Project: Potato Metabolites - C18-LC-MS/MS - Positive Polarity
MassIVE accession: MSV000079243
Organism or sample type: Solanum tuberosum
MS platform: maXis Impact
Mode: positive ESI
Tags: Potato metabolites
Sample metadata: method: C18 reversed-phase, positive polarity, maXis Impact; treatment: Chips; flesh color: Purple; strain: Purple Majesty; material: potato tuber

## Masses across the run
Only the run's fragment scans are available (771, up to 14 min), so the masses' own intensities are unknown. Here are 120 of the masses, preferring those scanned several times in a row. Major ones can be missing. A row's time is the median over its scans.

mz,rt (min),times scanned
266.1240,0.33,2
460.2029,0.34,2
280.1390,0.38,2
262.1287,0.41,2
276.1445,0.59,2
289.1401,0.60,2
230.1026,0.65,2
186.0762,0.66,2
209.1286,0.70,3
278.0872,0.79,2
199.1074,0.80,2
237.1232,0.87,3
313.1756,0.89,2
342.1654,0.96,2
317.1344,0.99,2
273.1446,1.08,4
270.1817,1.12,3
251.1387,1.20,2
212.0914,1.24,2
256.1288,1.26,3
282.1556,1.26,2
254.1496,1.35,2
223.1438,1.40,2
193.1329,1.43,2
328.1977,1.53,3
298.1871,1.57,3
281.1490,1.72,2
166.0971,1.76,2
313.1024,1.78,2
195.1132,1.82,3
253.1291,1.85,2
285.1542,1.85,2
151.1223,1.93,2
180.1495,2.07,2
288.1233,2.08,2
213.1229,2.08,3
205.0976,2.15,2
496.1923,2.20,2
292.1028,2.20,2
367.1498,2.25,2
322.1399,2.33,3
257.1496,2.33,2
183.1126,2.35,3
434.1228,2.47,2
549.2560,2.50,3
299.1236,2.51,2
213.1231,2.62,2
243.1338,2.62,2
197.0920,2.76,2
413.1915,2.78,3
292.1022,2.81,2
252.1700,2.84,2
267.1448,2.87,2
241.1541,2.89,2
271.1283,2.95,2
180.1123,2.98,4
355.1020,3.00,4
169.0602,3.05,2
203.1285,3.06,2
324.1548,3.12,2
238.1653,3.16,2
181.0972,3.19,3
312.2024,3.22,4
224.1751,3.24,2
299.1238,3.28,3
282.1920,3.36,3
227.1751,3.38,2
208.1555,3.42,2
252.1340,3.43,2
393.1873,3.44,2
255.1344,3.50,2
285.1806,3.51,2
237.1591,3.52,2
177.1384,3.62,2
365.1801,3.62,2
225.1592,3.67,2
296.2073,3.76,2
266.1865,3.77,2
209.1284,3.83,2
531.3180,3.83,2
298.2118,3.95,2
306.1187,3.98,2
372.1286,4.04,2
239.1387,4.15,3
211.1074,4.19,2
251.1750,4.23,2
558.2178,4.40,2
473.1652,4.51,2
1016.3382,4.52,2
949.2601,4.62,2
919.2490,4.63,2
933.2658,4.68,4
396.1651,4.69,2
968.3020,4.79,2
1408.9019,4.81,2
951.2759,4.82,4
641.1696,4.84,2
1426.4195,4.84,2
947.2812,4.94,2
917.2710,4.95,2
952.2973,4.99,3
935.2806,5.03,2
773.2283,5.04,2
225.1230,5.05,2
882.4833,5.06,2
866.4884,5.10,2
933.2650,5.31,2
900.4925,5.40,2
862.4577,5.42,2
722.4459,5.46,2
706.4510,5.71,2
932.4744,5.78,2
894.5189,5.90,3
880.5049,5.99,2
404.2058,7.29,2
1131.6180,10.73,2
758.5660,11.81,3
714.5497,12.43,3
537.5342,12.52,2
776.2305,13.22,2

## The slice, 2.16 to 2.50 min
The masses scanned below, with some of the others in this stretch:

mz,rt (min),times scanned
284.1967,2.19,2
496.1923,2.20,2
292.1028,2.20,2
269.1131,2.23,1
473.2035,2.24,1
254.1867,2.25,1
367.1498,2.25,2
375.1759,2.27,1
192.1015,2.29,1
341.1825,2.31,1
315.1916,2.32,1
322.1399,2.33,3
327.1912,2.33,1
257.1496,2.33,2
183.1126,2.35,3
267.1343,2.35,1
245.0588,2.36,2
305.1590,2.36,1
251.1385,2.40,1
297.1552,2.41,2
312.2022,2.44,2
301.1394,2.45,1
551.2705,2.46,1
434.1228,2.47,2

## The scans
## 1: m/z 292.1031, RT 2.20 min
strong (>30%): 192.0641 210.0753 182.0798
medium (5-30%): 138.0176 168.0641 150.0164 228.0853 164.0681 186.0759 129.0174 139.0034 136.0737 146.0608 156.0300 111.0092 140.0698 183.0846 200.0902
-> Likely formula C11H17NO8 ([M+H]+, ion C11H18NO8+). Estimated probability 0.96.
Candidates for C11H17NO8 [M+H]+, with the chance of each: 0.10 CC(C)C(NC(=O)CC(O)(CC(=O)O)C(=O)O)C(=O)O (in silico) | 0.08 CC(C)C(NC(=O)C(O)(CC(=O)O)CC(=O)O)C(=O)O (in silico) | 0.82 other
Annotated peaks: 228.0853: C10H14NO5+ loss of CH2O2 + H2O | 210.0753: C10H12NO4+ | 200.0902: C9H14NO4+ loss of C2H4O4 | 192.0641: C10H10NO3+ | 186.0759: C8H12NO4+ loss of C3H6O4 | 182.0798: C9H12NO3+ loss of C2H6O5 | 168.0641: C8H10NO3+ loss of C3H8O5 | 156.0300: C6H6NO4+ loss of C5H12O4 | 146.0608: C9H8NO+ | 140.0698: C7H10NO2+ loss of C4H8O6 | 138.0176: C6H4NO3+ | 129.0174: C5H5O4+ loss of C6H13NO4

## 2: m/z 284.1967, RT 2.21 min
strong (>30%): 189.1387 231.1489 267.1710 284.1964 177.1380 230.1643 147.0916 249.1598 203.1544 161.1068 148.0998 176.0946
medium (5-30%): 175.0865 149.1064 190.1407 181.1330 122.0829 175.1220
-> Likely formula C14H25N3O3 ([M+H]+, ion C14H26N3O3+). Estimated probability 0.84. Likely class: Diazines.
Annotated peaks: 284.1964: precursor | 267.1710: C14H23N2O3+ loss of NH3 | 249.1598: C14H21N2O2+ loss of H2O + NH3 | 231.1489: C14H19N2O+ loss of 2 H2O + NH3 | 230.1643: C14H20N3+ loss of 3 H2O | 203.1544: C13H19N2+ | 189.1387: C12H17N2+ | 181.1330: C10H17N2O+ loss of C4H9NO2 | 177.1380: C11H17N2+ loss of C3H9NO3 | 175.1220: C11H15N2+ | 149.1064: C9H13N2+ loss of C5H13NO3 | 148.0998: C9H12N2+• | 147.0916: C9H11N2+ | 122.0829: C7H10N2+•

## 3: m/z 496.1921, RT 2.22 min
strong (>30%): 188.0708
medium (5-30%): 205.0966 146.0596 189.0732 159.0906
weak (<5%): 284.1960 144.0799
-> Likely formula C22H29N3O10 ([M+H]+, ion C22H30N3O10+). Estimated probability 0.86. Likely class: Carboxylic acids and derivatives.
Annotated peaks: 284.1960: C14H26N3O3+ | 205.0966: C11H13N2O2+ | 188.0708: C11H10NO2+ | 159.0906: C10H11N2+ | 146.0596: C9H8NO+

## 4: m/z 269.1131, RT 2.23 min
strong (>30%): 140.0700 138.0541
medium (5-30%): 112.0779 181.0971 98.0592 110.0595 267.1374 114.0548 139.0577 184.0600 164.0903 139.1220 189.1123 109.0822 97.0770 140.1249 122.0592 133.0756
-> Likely formula C12H16N2O5 ([M+H]+, ion C12H17N2O5+). Estimated probability 0.72.
Annotated peaks: 184.0600: C8H10NO4+ loss of C4H7NO | 181.0971: C9H13N2O2+ loss of C3H4O3 | 164.0903: C6H14NO4+ loss of C6H3NO | 140.0700: C7H10NO2+ loss of C5H7NO3 | 139.1220: C8H15N2+ loss of C4H2O5 | 138.0541: C7H8NO2+ loss of C5H9NO3 | 133.0756: C8H9N2+ loss of C4H8O5 | 122.0592: C7H8NO+ loss of C5H9NO4 | 114.0548: C5H8NO2+ loss of C7H9NO3 | 110.0595: C6H8NO+ loss of C6H9NO4 | 98.0592: C5H8NO+ loss of C7H9NO4 | 97.0770: C5H9N2+ loss of C7H8O5

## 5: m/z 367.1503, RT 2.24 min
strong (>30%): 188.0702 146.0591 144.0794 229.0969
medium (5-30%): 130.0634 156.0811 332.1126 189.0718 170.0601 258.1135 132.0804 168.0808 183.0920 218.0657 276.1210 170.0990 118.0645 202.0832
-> Tentative: 1-beta-D-Glucopyranosyl-L-tryptophan (C17H22N2O7, [M+H]+), NC(Cc1cn(C2OC(CO)C(O)C(O)C2O)c2ccccc12)C(=O)O, or a close isomer.
Annotated peaks: 332.1126: C17H18NO6+ loss of H2O + NH3 | 276.1210: C15H18NO4+ loss of C2H5NO3 | 258.1135: C15H16NO3+ loss of C2H7NO4 | 229.0969: C13H13N2O2+ loss of C4H10O5 | 218.0657: C8H12NO6+ loss of C9H11NO | 188.0702: C11H10NO2+ loss of C6H13NO5 | 183.0920: C12H11N2+ loss of C5H12O7 | 170.0601: C11H8NO+ loss of C6H15NO6 | 168.0808: C12H10N+ loss of C5H13NO7 | 156.0811: C11H10N+ | 146.0591: C9H8NO+ | 144.0794: C10H10N+ | 132.0804: C9H10N+ | 118.0645: C8H8N+

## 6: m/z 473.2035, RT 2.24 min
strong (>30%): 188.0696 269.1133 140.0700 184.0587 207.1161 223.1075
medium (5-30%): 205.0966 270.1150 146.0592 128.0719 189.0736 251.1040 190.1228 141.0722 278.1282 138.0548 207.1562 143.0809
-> Small ions: 143.0809 C6H11N2O2+.

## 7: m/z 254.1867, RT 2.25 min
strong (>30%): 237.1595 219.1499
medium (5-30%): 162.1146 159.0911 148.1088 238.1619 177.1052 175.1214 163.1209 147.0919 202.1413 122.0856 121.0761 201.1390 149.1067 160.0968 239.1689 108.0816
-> Tentative composition C13H24N3O2+. Estimated probability 0.64.
Annotated peaks: 237.1595: C13H21N2O2+ loss of NH3 | 219.1499: C13H19N2O+ loss of H2O + NH3 | 201.1390: C13H17N2+ loss of 2 H2O + NH3 | 175.1214: C11H15N2+ | 162.1146: C10H14N2+• | 159.0911: C10H11N2+ | 149.1067: C9H13N2+ loss of C4H11NO2 | 148.1088: C5H14N3O2+ loss of C8H10 | 121.0761: C7H9N2+ loss of C6H15NO2 | 108.0816: C7H10N+ loss of C6H14N2O2

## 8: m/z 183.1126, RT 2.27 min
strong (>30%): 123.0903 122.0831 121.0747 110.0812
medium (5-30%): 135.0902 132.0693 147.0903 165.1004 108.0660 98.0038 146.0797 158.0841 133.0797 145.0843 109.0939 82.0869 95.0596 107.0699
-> Likely formula C9H14N2O2 ([M+H]+, ion C9H15N2O2+). Some main peaks are unassigned, so the spectrum may be mixed.

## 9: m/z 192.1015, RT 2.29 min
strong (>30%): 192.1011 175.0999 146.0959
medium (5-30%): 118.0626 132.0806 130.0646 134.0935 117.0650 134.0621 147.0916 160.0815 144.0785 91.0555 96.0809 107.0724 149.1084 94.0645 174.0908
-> Ion formula C11H14NO2+; adduct and structure open.

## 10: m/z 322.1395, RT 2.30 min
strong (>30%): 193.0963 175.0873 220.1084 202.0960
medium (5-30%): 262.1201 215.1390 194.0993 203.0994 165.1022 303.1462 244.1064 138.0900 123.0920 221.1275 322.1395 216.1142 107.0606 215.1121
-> Tentative composition C15H20N3O5+. Estimated probability 0.60.
Candidates for C15H19N3O5 [M+H]+, with the chance of each: 0.18 CC(=O)NC1=NC2(C(C)=O)C(OC(C)=O)C=C(C)CC2C(=O)N1 | 0.82 other
Annotated peaks: 322.1395: precursor | 244.1064: C13H14N3O2+ loss of C2H6O3 | 221.1275: C12H17N2O2+ loss of C3H3NO3 | 220.1084: C11H14N3O2+ loss of C4H6O3 | 202.0960: C11H12N3O+ loss of C4H8O4 | 193.0963: C10H13N2O2+ loss of C5H7NO3 | 175.0873: C10H11N2O+ loss of C5H9NO4 | 165.1022: C9H13N2O+ loss of C6H7NO4 | 138.0900: C8H12NO+ loss of C7H8N2O4 | 123.0920: C7H11N2+ loss of C8H9NO5 | 107.0606: C6H7N2+

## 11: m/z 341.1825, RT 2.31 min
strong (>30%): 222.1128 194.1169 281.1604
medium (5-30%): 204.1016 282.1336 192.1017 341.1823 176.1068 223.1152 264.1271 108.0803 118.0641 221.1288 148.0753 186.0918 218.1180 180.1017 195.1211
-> Formula candidates: C15H25N4O5+ 0.45. Neutral losses: C2H4O2 to 281.1604. Small ions: 108.0803 C7H10N+.

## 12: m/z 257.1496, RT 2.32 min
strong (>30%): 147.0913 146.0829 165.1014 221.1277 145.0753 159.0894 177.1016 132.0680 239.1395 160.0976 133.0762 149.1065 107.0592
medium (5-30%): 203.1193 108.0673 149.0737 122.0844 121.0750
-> [M+H]+ of C12H20N2O4; a weak lead is 4-[5-(3,4-dihydroxybutyl)pyrazin-2-yl]butane-1,2-diol, OCC(O)CCc1cnc(CCC(O)CO)cn1 or something close to it. Estimated probability 0.50.
Candidates for C12H20N2O4 [M+H]+, with the chance of each: 0.15 4-[5-(3,4-dihydroxybutyl)pyrazin-2-yl]butane-1,2-diol, OCC(O)CCc1cnc(CCC(O)CO)cn1 | 0.85 other
Annotated peaks: 239.1395: C12H19N2O3+ loss of H2O | 221.1277: C12H17N2O2+ loss of 2 H2O | 177.1016: C10H13N2O+ | 165.1014: C9H13N2O+ loss of C3H8O3 | 160.0976: C7H14NO3+ loss of C5H7NO | 149.1065: C9H13N2+ loss of C3H8O4 | 147.0913: C9H11N2+ | 146.0829: C9H10N2+• | 145.0753: C9H9N2+ | 133.0762: C8H9N2+ | 132.0680: C8H8N2+• | 122.0844: C7H10N2+• | 121.0750: C7H9N2+ loss of C5H12O4 | 108.0673: C6H8N2+• | 107.0592: C6H7N2+ loss of C6H14O4

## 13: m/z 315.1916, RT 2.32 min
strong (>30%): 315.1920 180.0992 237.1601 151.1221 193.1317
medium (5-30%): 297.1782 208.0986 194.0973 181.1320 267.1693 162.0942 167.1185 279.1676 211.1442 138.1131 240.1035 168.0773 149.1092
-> Formula candidates: C15H27N2O5+ 0.79. Top candidate: [M+H]+ of C15H26N2O5. Assuming C15H27N2O5+: assigned ions: 297.1782 C15H25N2O4+, 279.1676 C15H23N2O3+, 267.1693 C14H23N2O3+, 237.1601 C13H21N2O2+, 211.1442 C11H19N2O2+, 193.1317 C11H17N2O+, 181.1320 C10H17N2O+, 167.1185 C9H15N2O+, 151.1221 C9H15N2+.

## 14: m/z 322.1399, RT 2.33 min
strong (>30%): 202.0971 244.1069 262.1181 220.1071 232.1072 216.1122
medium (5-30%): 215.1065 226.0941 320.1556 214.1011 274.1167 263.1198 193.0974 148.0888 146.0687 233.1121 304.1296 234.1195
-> Likely formula C15H19N3O5 ([M+H]+, ion C15H20N3O5+). Estimated probability 0.91.
Annotated peaks: 304.1296: C15H18N3O4+ loss of H2O | 274.1167: C14H16N3O3+ loss of CH4O2 | 262.1181: C13H16N3O3+ loss of C2H4O2 | 244.1069: C13H14N3O2+ loss of C2H6O3 | 232.1072: C12H14N3O2+ loss of C3H6O3 | 226.0941: C10H14N2O4+• | 220.1071: C11H14N3O2+ loss of C4H6O3 | 216.1122: C12H14N3O+ loss of C3H6O4 | 215.1065: C14H15O2+ loss of CH5N3O3 | 202.0971: C11H12N3O+ loss of C4H8O4 | 193.0974: C10H13N2O2+ loss of C5H7NO3 | 148.0888: C10H12O+•

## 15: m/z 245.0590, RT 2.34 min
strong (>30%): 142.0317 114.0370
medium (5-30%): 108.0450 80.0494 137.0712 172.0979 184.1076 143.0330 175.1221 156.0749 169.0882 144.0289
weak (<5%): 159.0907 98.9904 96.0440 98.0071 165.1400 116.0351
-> Likely formula C9H12N2O4S ([M+H]+, ion C9H13N2O4S+). Estimated probability 0.94.
Annotated peaks: 144.0289: C5H6NO4+ loss of C4H7NS | 142.0317: C6H8NOS+ loss of C3H5NO3 | 137.0712: C7H9N2O+ loss of C2H4O3S | 114.0370: C5H8NS+ loss of C4H5NO4 | 108.0450: C6H6NO+ loss of C3H7NO3S | 98.9904: C4H3OS+ loss of C5H10N2O3 | 96.0440: C5H6NO+ loss of C4H7NO3S | 80.0494: C5H6N+ loss of C4H7NO4S

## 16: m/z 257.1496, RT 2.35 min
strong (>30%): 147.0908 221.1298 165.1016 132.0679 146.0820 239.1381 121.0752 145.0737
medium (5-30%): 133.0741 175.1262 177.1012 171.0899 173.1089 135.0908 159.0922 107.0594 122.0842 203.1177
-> [M+H]+ of C12H20N2O4; a weak lead is 4-[5-(3,4-dihydroxybutyl)pyrazin-2-yl]butane-1,2-diol, OCC(O)CCc1cnc(CCC(O)CO)cn1 or something close to it. Estimated probability 0.50.
Candidates for C12H20N2O4 [M+H]+, with the chance of each: 0.15 4-[5-(3,4-dihydroxybutyl)pyrazin-2-yl]butane-1,2-diol, OCC(O)CCc1cnc(CCC(O)CO)cn1 | 0.85 other
Annotated peaks: 239.1381: C12H19N2O3+ loss of H2O | 203.1177: C12H15N2O+ loss of 3 H2O | 177.1012: C10H13N2O+ | 165.1016: C9H13N2O+ loss of C3H8O3 | 159.0922: C10H11N2+ | 147.0908: C9H11N2+ | 146.0820: C6H12NO3+ loss of C6H9NO | 135.0908: C8H11N2+ loss of C4H10O4 | 132.0679: C8H8N2+• | 122.0842: C7H10N2+• | 121.0752: C7H9N2+ loss of C5H12O4 | 107.0594: C6H7N2+ loss of C6H14O4

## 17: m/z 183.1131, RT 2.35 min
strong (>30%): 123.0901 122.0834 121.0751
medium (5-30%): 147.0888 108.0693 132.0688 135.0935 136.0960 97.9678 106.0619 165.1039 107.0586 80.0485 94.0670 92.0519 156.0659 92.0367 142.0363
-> Ion formula C9H15N2O2+; adduct and structure open. This scan alone may not settle the call. Some main peaks are unassigned, so the spectrum may be mixed.

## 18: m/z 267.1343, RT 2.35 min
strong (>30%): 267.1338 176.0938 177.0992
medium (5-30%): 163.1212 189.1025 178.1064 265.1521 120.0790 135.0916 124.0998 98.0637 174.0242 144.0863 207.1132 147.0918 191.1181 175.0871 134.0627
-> Tentative composition C13H19N2O4+. This spectrum alone may not be enough to confirm it. Estimated probability 0.73.
Annotated peaks: 267.1338: precursor | 207.1132: C11H15N2O2+ loss of C2H4O2 | 191.1181: C11H15N2O+ loss of C2H4O3 | 189.1025: C11H13N2O+ loss of C2H6O3 | 178.1064: C7H16NO4+ loss of C6H3N | 176.0938: C10H12N2O+• | 175.0871: C10H11N2O+ loss of C3H8O3 | 147.0918: C9H11N2+ loss of C4H8O4 | 135.0916: C8H11N2+ loss of C5H8O4

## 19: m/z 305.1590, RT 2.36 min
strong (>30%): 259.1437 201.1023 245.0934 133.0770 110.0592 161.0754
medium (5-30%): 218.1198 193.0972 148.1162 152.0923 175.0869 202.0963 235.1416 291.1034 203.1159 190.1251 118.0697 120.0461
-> Unassigned.

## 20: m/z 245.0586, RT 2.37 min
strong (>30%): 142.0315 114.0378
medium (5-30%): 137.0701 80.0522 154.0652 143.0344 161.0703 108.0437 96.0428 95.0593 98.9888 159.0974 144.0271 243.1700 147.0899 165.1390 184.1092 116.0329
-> Tentative composition C9H13N2O4S+. Estimated probability 0.69.
Annotated peaks: 161.0703: C9H9N2O+ | 142.0315: C6H8NOS+ loss of C3H5NO3 | 137.0701: C7H9N2O+ loss of C2H4O3S | 116.0329: C4H6NO3+ loss of C5H7NOS | 114.0378: C5H8NS+ loss of C4H5NO4 | 108.0437: C6H6NO+ loss of C3H7NO3S | 98.9888: C4H3OS+ loss of C5H10N2O3 | 95.0593: C5H7N2+ loss of C4H6O4S

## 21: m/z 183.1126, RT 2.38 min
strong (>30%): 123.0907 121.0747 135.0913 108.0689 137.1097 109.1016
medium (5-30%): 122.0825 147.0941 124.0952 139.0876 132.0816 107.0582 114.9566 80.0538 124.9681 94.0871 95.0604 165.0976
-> Likely formula C9H14N2O2 ([M+H]+, ion C9H15N2O2+).

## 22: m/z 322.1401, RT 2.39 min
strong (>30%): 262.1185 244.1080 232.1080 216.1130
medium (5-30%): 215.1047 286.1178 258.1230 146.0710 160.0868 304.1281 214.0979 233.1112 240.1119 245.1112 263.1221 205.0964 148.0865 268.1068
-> Likely formula C15H19N3O5 ([M+H]+, ion C15H20N3O5+). Estimated probability 0.98.
Annotated peaks: 304.1281: C15H18N3O4+ loss of H2O | 286.1178: C15H16N3O3+ loss of 2 H2O | 268.1068: C15H14N3O2+ loss of 3 H2O | 262.1185: C13H16N3O3+ loss of C2H4O2 | 258.1230: C14H16N3O2+ loss of CH2O2 + H2O | 244.1080: C13H14N3O2+ loss of C2H6O3 | 240.1119: C14H14N3O+ | 232.1080: C12H14N3O2+ loss of C3H6O3 | 216.1130: C12H14N3O+ loss of C3H6O4 | 214.0979: C12H12N3O+ loss of C3H8O4 | 205.0964: C11H13N2O2+ loss of C4H7NO3 | 160.0868: C9H10N3+ loss of C6H10O5 | 148.0865: C8H10N3+ loss of C7H10O5 | 146.0710: C8H8N3+ loss of C7H12O5

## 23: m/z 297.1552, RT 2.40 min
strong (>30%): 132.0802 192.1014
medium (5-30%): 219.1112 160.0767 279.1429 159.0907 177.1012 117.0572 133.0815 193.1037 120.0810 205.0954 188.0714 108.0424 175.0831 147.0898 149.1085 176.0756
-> Tentative composition C13H21N4O4+. Estimated probability 0.58.
Candidates for C13H20N4O4 [M+H]+, with the chance of each: 0.15 COC(=O)C(CCCNC(=N)N)n1c(C=O)ccc1CO (in silico) | 0.85 other
Annotated peaks: 279.1429: C13H19N4O3+ loss of H2O | 219.1112: C12H15N2O2+ loss of CH6N2O2 | 205.0954: C11H13N2O2+ loss of C2H8N2O2 | 192.1014: C11H14NO2+ loss of C2H7N3O2 | 188.0714: C11H10NO2+ | 177.1012: C10H13N2O+ loss of C3H8N2O3 | 175.0831: C5H11N4O3+ loss of C8H10O | 159.0907: C10H11N2+ loss of C3H10N2O4 | 132.0802: C9H10N+ loss of C4H11N3O4 | 120.0810: C8H10N+ loss of C5H11N3O4

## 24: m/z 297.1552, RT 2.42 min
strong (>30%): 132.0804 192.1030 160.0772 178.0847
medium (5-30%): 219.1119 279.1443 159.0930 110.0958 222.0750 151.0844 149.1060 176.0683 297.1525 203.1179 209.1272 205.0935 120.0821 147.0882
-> Neutral losses: H2O to 279.1443. Small ions: 132.0804 C9H10N+, 110.0958 C7H12N+.

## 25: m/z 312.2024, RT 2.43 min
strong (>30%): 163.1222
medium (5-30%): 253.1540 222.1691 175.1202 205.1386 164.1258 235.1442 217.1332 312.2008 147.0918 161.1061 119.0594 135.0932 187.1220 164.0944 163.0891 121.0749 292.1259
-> Formula candidates: C14H26N5O3+ 0.14. Small ions: 163.1222 C10H15N2+.

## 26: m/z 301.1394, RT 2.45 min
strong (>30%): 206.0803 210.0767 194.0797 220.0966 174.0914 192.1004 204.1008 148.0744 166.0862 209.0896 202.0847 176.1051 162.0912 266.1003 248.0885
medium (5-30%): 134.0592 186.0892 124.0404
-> Ion formula C13H21N2O6+; adduct and structure open. Estimated probability 0.97.
Annotated peaks: 266.1003: C13H16NO5+ loss of H2O + NH3 | 220.0966: C12H14NO3+ | 210.0767: C10H12NO4+ loss of C3H9NO2 | 206.0803: C11H12NO3+ | 204.1008: C12H14NO2+ | 202.0847: C12H12NO2+ | 194.0797: C10H12NO3+ loss of C3H9NO3 | 192.1004: C11H14NO2+ loss of C2H7NO4 | 174.0914: C11H12NO+ | 166.0862: C9H12NO2+ loss of C4H9NO4 | 162.0912: C10H12NO+ loss of C3H9NO5 | 148.0744: C9H10NO+ loss of C4H11NO5 | 134.0592: C8H8NO+ loss of C5H13NO5

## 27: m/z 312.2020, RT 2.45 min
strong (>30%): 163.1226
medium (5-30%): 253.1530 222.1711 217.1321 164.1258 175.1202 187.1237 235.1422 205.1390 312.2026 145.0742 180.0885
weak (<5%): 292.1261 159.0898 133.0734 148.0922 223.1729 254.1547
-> Unknown.

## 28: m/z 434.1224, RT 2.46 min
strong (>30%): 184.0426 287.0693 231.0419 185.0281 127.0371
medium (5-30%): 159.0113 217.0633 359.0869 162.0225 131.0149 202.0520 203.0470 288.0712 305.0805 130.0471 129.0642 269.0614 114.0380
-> Likely formula C16H23N3O9S ([M+H]+, ion C16H24N3O9S+). Estimated probability 0.74.
Annotated peaks: 305.0805: C11H17N2O6S+ loss of C5H7NO3 | 287.0693: C11H15N2O5S+ loss of C5H9NO4 | 269.0614: C7H13N2O9+ loss of C9H11NS | 231.0419: C8H11N2O4S+ | 203.0470: C7H11N2O3S+ | 202.0520: C8H12NO3S+ | 185.0281: C4H9O8+ | 184.0426: C8H10NO2S+ | 162.0225: C5H8NO3S+ | 159.0113: C6H7O3S+ | 131.0149: C5H7O2S+ | 127.0371: C4H5N3O2+• | 114.0380: C5H8NS+

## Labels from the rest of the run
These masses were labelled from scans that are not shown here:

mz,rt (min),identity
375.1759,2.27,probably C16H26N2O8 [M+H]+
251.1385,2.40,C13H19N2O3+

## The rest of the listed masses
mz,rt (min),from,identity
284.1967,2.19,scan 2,probably C14H25N3O3 [M+H]+
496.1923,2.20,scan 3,probably C22H29N3O10 [M+H]+
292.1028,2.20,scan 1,probably C11H17NO8 [M+H]+
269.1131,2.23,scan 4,probably C12H16N2O5 [M+H]+
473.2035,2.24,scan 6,unlabelled
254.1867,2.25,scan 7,tentatively C13H24N3O2+
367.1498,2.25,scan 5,"tentatively 1-beta-D-Glucopyranosyl-L-tryptophan or an isomer, C17H22N2O7 [M+H]+"
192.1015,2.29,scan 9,probably C11H14NO2+
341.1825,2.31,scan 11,unlabelled
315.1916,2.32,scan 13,unlabelled
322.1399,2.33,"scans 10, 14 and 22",probably C15H19N3O5 [M+H]+
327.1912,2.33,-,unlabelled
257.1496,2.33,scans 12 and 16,"tentatively 4-[5-(3,4-dihydroxybutyl)pyrazin-2-yl]butane-1,2-diol or an isomer, C12H20N2O4 [M+H]+"
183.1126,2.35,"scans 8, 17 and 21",probably C9H14N2O2 [M+H]+ (the spectrum may be mixed)
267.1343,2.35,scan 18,tentatively C13H19N2O4+
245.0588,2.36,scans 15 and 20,probably C9H12N2O4S [M+H]+
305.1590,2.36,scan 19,unlabelled
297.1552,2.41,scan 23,tentatively C13H21N4O4+
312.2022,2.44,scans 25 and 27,unlabelled
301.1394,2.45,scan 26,C13H21N2O6+
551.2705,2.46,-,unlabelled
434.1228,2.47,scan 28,probably C16H23N3O9S [M+H]+